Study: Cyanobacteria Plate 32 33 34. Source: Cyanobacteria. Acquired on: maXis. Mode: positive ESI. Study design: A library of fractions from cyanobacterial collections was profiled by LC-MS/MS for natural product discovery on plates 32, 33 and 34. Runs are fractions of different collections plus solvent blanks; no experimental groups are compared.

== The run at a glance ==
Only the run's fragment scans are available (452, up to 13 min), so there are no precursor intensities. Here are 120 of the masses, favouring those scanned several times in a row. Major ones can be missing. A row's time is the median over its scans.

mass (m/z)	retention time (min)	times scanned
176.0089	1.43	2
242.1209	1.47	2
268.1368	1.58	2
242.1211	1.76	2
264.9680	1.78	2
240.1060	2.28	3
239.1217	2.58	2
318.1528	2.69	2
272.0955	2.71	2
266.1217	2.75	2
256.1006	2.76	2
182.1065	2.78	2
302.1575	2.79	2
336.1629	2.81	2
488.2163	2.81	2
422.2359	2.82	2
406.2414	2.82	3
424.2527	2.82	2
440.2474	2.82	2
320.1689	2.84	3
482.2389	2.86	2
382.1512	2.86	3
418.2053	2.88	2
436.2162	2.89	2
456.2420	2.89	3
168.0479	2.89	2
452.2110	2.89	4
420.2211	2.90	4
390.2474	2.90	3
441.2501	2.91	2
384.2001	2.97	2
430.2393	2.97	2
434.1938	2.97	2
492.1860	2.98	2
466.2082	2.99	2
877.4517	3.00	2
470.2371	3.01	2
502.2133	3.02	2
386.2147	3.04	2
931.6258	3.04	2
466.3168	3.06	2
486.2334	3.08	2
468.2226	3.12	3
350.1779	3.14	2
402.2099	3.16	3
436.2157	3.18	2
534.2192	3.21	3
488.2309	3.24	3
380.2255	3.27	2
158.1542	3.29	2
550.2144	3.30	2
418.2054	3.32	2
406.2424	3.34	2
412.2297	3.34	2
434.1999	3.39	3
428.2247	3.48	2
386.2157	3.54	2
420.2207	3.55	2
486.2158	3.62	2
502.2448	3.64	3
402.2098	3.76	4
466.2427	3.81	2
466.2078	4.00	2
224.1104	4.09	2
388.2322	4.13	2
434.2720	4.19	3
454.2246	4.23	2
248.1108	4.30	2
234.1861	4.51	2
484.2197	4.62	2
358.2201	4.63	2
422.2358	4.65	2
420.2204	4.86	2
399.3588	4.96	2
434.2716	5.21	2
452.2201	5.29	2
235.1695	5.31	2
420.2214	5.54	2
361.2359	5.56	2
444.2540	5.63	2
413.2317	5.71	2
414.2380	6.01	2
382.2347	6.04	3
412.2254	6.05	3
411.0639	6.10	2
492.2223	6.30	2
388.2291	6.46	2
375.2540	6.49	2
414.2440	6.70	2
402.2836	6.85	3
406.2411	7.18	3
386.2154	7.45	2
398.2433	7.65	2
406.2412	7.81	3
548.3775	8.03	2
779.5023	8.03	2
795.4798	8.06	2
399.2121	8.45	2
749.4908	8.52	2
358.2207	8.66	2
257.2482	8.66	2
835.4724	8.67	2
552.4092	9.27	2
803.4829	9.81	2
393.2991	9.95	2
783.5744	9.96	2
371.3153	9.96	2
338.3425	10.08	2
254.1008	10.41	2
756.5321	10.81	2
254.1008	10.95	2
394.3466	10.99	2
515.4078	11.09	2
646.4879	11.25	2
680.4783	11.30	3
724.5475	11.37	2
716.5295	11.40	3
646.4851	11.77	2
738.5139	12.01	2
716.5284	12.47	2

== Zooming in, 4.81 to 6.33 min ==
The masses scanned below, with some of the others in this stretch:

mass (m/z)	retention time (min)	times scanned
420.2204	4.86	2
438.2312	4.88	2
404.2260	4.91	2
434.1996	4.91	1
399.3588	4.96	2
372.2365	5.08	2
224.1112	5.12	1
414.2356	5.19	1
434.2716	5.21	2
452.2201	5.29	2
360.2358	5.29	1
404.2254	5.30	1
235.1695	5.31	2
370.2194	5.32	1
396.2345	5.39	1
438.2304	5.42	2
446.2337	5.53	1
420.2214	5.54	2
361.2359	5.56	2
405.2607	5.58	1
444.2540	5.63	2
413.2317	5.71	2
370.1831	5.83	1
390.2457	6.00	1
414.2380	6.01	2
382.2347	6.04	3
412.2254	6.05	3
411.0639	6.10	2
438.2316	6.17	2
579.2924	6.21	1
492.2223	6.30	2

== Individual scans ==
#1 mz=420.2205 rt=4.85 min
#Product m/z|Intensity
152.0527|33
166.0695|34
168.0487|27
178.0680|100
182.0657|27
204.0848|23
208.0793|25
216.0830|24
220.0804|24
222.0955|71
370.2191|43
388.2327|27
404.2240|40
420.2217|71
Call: Ranked ion formulas (unconfirmed): C23H34NO4S+, score 0.51. The first would be C23H33NO4S as [M+H]+. Assuming C23H34NO4S+: fragments: 222.0955 C12H16NOS+, 220.0804 C12H14NOS+, 216.0830 C13H14NS+, 208.0793 C11H14NOS+, 204.0848 C12H14NS+.

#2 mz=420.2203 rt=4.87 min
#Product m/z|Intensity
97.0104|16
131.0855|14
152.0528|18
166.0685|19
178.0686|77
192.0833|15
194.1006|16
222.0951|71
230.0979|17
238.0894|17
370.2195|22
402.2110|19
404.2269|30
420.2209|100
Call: Losses from the precursor: H2O to 402.2110. By mass alone: 131.0855 C10H11+.

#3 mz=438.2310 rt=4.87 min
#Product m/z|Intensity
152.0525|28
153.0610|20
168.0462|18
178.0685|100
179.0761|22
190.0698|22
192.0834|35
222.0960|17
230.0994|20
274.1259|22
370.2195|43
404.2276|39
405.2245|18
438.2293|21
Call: Best ion formula, uncertain: C23H36NO5S+.
Peaks:
- 438.2293 precursor
- 274.1259 C16H20NOS+
- 230.0994 C14H16NS+
- 222.0960 C12H16NOS+
- 192.0834 C11H14NS+
- 190.0698 C7H12NO5+
- 179.0761 C10H13NS+•

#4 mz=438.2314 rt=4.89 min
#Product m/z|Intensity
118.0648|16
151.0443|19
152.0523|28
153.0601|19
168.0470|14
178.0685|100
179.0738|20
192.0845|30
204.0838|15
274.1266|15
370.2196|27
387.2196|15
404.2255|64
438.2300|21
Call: Best ion formula, uncertain: C23H36NO5S+.
Peaks:
- 438.2300 precursor
- 274.1266 C16H20NOS+
- 204.0838 C12H14NS+
- 192.0845 C11H14NS+
- 151.0443 C8H9NS+•
- 118.0648 C8H8N+

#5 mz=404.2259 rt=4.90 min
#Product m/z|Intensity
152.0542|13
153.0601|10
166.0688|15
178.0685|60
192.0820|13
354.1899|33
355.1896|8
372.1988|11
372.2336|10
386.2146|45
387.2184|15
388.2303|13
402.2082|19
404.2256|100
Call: Losses from the precursor: H2O to 386.2146, CH4O to 372.1988. Ranked ion formulas (unconfirmed): C23H34NO3S+, score 0.62. The first would be C23H33NO3S as [M+H]+. Assuming C23H34NO3S+: fragments: 386.2146 C23H32NO2S+, 372.1988 C22H30NO2S+, 354.1899 C22H28NOS+.

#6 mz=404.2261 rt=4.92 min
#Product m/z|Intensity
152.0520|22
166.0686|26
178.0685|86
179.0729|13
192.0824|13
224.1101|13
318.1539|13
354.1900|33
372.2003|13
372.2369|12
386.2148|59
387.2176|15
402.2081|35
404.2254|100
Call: Losses from the precursor: H2O to 386.2148, CH4O to 372.2003. Ranked ion formulas (unconfirmed): C23H34NO3S+, score 0.74. The first would be C23H33NO3S as [M+H]+. Assuming C23H34NO3S+: fragments: 386.2148 C23H32NO2S+, 372.2003 C22H30NO2S+, 354.1900 C22H28NOS+, 318.1539 C18H24NO2S+, 224.1101 C12H18NOS+.

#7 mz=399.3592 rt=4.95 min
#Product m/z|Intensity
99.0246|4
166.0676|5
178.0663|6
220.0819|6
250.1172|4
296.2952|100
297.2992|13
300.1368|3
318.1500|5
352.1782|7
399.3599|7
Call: Likely pendecamaine, CCCCCCCCCCCCCCCC(=O)NCCC[N+](C)(C)CC(=O)[O-] or a close isomer (C23H46N2O3, [M+H]+). A better scan would help confirm this.
Peaks:
- 399.3599 precursor
- 296.2952 C19H38NO+

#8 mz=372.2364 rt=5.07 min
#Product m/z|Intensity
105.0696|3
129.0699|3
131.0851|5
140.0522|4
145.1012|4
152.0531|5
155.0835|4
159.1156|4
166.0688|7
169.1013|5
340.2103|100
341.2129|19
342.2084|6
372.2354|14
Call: Best ion formula, uncertain: C23H34NOS+.
Peaks:
- 372.2354 precursor
- 340.2103 C22H30NS+ (loss of CH4O)
- 169.1013 C13H13+
- 131.0851 C10H11+
Candidates for C23H33NOS [M+H]+, with the chance of each:
- C=CCC(CCC(C)=CC=CCCC=Cc1csc(C2CC2C)n1)OC 0.48
- other 0.52

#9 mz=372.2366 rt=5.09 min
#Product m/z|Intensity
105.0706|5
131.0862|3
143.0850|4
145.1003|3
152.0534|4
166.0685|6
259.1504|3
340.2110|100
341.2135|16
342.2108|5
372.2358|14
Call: Best ion formula, uncertain: C23H34NOS+.
Peaks:
- 372.2358 precursor
- 340.2110 C22H30NS+ (loss of CH4O)
- 143.0850 C11H11+
- 105.0706 C8H9+
Candidates for C23H33NOS [M+H]+, with the chance of each:
- C=CCC(CCC(C)=CC=CCCC=Cc1csc(C2CC2C)n1)OC 0.48
- other 0.52

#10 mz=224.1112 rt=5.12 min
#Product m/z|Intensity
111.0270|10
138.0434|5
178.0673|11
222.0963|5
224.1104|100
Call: Best ion formula, uncertain: C12H18NOS+.
Peaks:
- 224.1104 precursor
- 111.0270 C6H7S+
Candidates for C12H17NOS [M+H]+, with the chance of each:
- Tiletamine, CCNC1(c2cccs2)CCCCC1=O 0.11
- other 0.89

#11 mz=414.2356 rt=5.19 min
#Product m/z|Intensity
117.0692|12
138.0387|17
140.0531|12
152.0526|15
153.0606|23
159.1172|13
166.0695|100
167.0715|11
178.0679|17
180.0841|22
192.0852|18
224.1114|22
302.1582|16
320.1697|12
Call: By mass alone: 159.1172 C12H15+, 117.0692 C9H9+.

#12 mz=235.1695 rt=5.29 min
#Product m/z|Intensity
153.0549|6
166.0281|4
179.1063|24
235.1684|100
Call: Ion C15H23O2+, likely [M+H]+ of C15H22O2; structure open.
Peaks:
- 235.1684 precursor
- 179.1063 C11H15O2+ (loss of C4H8)

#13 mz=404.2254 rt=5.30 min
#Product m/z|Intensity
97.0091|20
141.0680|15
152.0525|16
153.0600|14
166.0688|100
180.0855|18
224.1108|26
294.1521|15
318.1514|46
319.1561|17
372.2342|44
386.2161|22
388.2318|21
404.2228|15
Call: Losses from the precursor: H2O to 386.2161.

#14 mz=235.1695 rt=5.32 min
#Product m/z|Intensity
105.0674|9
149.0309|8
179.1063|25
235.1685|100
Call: Ion C15H23O2+, likely [M+H]+ of C15H22O2; structure open.
Peaks:
- 235.1685 precursor
- 179.1063 C11H15O2+ (loss of C4H8)
Candidates for C15H22O2 [M+H]+, with the chance of each:
- 1,2-diethoxy-4-[(Z)-pent-3-enyl]benzene, CC=CCCc1ccc(OCC)c(OCC)c1 0.08
- butyl 4-tert-butylbenzoate, CCCCOC(=O)c1ccc(C(C)(C)C)cc1 0.06
- other 0.86

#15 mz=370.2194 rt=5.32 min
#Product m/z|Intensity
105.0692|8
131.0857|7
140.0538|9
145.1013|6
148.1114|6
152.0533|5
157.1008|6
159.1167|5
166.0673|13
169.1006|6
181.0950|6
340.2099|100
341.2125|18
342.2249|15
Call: Losses from the precursor: CO to 342.2249, CH2O to 340.2099. By mass alone: 169.1006 C13H13+, 159.1167 C12H15+, 157.1008 C12H13+, 148.1114 C10H14N+, 145.1013 C11H13+, 131.0857 C10H11+, 105.0692 C8H9+.

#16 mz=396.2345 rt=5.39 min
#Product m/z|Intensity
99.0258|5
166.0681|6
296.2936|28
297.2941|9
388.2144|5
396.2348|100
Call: Best ion formula, uncertain: C23H35NNaOS+. This ion alone may not settle the call.

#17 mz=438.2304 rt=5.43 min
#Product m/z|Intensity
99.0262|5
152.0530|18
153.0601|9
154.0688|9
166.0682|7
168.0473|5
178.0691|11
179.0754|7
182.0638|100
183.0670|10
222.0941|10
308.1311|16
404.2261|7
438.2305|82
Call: Ranked ion formulas (unconfirmed): C23H36NO5S+, score 0.45.

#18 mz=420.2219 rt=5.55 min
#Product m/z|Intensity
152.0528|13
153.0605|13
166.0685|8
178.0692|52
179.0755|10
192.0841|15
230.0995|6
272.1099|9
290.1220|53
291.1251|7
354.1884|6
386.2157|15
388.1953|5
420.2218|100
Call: Losses from the precursor: CH4O to 388.1953. Ranked ion formulas (unconfirmed): C23H34NO4S+, score 0.26.

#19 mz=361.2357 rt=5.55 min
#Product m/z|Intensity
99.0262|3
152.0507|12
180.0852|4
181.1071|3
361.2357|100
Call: Composition C20H34NaO4+; not identified further. A better scan would help confirm this.

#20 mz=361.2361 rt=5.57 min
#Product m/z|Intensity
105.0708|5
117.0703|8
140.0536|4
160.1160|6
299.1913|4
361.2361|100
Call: Best ion formula, uncertain: C20H34NaO4+. A better scan would help confirm this.

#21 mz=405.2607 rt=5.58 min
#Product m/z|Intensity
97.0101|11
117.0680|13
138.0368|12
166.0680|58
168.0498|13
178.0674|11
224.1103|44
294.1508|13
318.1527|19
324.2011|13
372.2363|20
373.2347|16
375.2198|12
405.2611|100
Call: Composition C22H38NaO5+; not identified further. This ion alone may not settle the call. Much of the strong signal is not assigned to this ion.

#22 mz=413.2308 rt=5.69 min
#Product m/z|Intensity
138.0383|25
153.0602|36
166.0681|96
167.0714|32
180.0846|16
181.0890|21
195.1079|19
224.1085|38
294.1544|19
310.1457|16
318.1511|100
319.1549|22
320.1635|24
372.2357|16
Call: Unknown.

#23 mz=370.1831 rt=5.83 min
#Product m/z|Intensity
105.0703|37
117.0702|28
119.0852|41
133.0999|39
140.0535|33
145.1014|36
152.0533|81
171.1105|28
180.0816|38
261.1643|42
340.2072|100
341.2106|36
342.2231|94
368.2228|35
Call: By mass alone: 145.1014 C11H13+, 119.0852 C9H11+, 117.0702 C9H9+, 105.0703 C8H9+.

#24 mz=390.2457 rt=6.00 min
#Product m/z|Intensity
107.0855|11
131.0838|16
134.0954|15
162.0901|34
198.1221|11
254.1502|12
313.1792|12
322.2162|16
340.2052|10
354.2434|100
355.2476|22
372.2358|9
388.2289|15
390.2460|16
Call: By mass alone: 107.0855 C8H11+.

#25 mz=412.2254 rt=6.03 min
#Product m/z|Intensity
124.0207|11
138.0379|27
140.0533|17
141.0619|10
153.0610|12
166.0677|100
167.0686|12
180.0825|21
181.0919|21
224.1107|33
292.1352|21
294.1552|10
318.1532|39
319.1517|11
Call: No confident match or formula.

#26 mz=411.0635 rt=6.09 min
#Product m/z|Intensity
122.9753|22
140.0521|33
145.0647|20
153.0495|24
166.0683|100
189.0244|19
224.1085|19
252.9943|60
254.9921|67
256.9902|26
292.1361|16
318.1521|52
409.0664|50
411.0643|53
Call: No confident match or formula.

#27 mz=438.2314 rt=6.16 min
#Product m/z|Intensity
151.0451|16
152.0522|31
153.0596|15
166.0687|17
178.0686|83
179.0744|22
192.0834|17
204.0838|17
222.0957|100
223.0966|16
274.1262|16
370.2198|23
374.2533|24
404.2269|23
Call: Ranked ion formulas (unconfirmed): C23H36NO5S+, score 0.59. The first would be C23H35NO5S as [M+H]+. Assuming C23H36NO5S+: fragments: 274.1262 C16H20NOS+, 222.0957 C12H16NOS+, 204.0838 C12H14NS+, 192.0834 C11H14NS+.

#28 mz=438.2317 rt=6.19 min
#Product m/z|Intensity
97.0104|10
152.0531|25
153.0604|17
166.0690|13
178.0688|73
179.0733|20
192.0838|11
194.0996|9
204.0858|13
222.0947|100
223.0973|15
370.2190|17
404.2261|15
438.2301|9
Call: Ranked ion formulas (unconfirmed): C23H36NO5S+, score 0.61. The first would be C23H35NO5S as [M+H]+. Assuming C23H36NO5S+: fragment formulas: 222.0947 C12H16NOS+, 204.0858 C8H14NO5+, 194.0996 C11H16NS+, 192.0838 C11H14NS+, 97.0104 C5H5S+.

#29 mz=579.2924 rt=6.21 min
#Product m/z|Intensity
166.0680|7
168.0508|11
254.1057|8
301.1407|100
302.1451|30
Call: Best ion formula, uncertain: C32H44NaO8+.
Peaks:
- 301.1407 C16H22NaO4+

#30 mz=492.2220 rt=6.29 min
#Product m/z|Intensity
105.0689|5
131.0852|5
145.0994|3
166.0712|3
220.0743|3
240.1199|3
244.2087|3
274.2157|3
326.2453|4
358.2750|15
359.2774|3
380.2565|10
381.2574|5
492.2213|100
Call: By mass alone: 131.0852 C10H11+.

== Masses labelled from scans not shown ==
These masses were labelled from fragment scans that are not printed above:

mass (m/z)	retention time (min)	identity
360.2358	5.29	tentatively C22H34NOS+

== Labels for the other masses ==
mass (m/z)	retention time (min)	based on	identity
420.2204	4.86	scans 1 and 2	not assigned
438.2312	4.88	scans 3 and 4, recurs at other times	tentatively C23H36NO5S+ (perhaps background, or a peak's tail)
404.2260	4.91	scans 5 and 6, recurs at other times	not assigned (perhaps background, or a peak's tail)
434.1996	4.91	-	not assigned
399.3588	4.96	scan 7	likely pendecamaine or an isomer, C23H46N2O3 [M+H]+, usually a lab contaminant
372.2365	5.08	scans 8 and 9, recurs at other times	tentatively C23H34NOS+ (perhaps background, or a peak's tail)
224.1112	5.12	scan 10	tentatively C12H18NOS+
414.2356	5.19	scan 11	not assigned
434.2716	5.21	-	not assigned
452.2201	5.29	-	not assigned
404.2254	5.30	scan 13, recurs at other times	not assigned (perhaps background, or a peak's tail)
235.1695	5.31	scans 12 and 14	probably C15H22O2 [M+H]+
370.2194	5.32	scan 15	not assigned
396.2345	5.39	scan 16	tentatively C23H35NNaOS+
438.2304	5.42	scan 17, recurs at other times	not assigned (perhaps background, or a peak's tail)
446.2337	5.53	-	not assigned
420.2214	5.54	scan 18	not assigned
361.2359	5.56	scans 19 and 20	probably C20H34NaO4+
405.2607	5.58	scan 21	probably C22H38NaO5+ (the spectrum may be mixed)
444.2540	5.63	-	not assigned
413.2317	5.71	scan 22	not assigned
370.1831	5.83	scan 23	not assigned
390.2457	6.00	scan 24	not assigned
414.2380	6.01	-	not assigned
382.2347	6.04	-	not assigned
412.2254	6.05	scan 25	not assigned
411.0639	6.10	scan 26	not assigned
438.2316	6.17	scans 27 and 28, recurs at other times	not assigned (perhaps background, or a peak's tail)
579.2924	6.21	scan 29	tentatively C32H44NaO8+
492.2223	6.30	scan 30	not assigned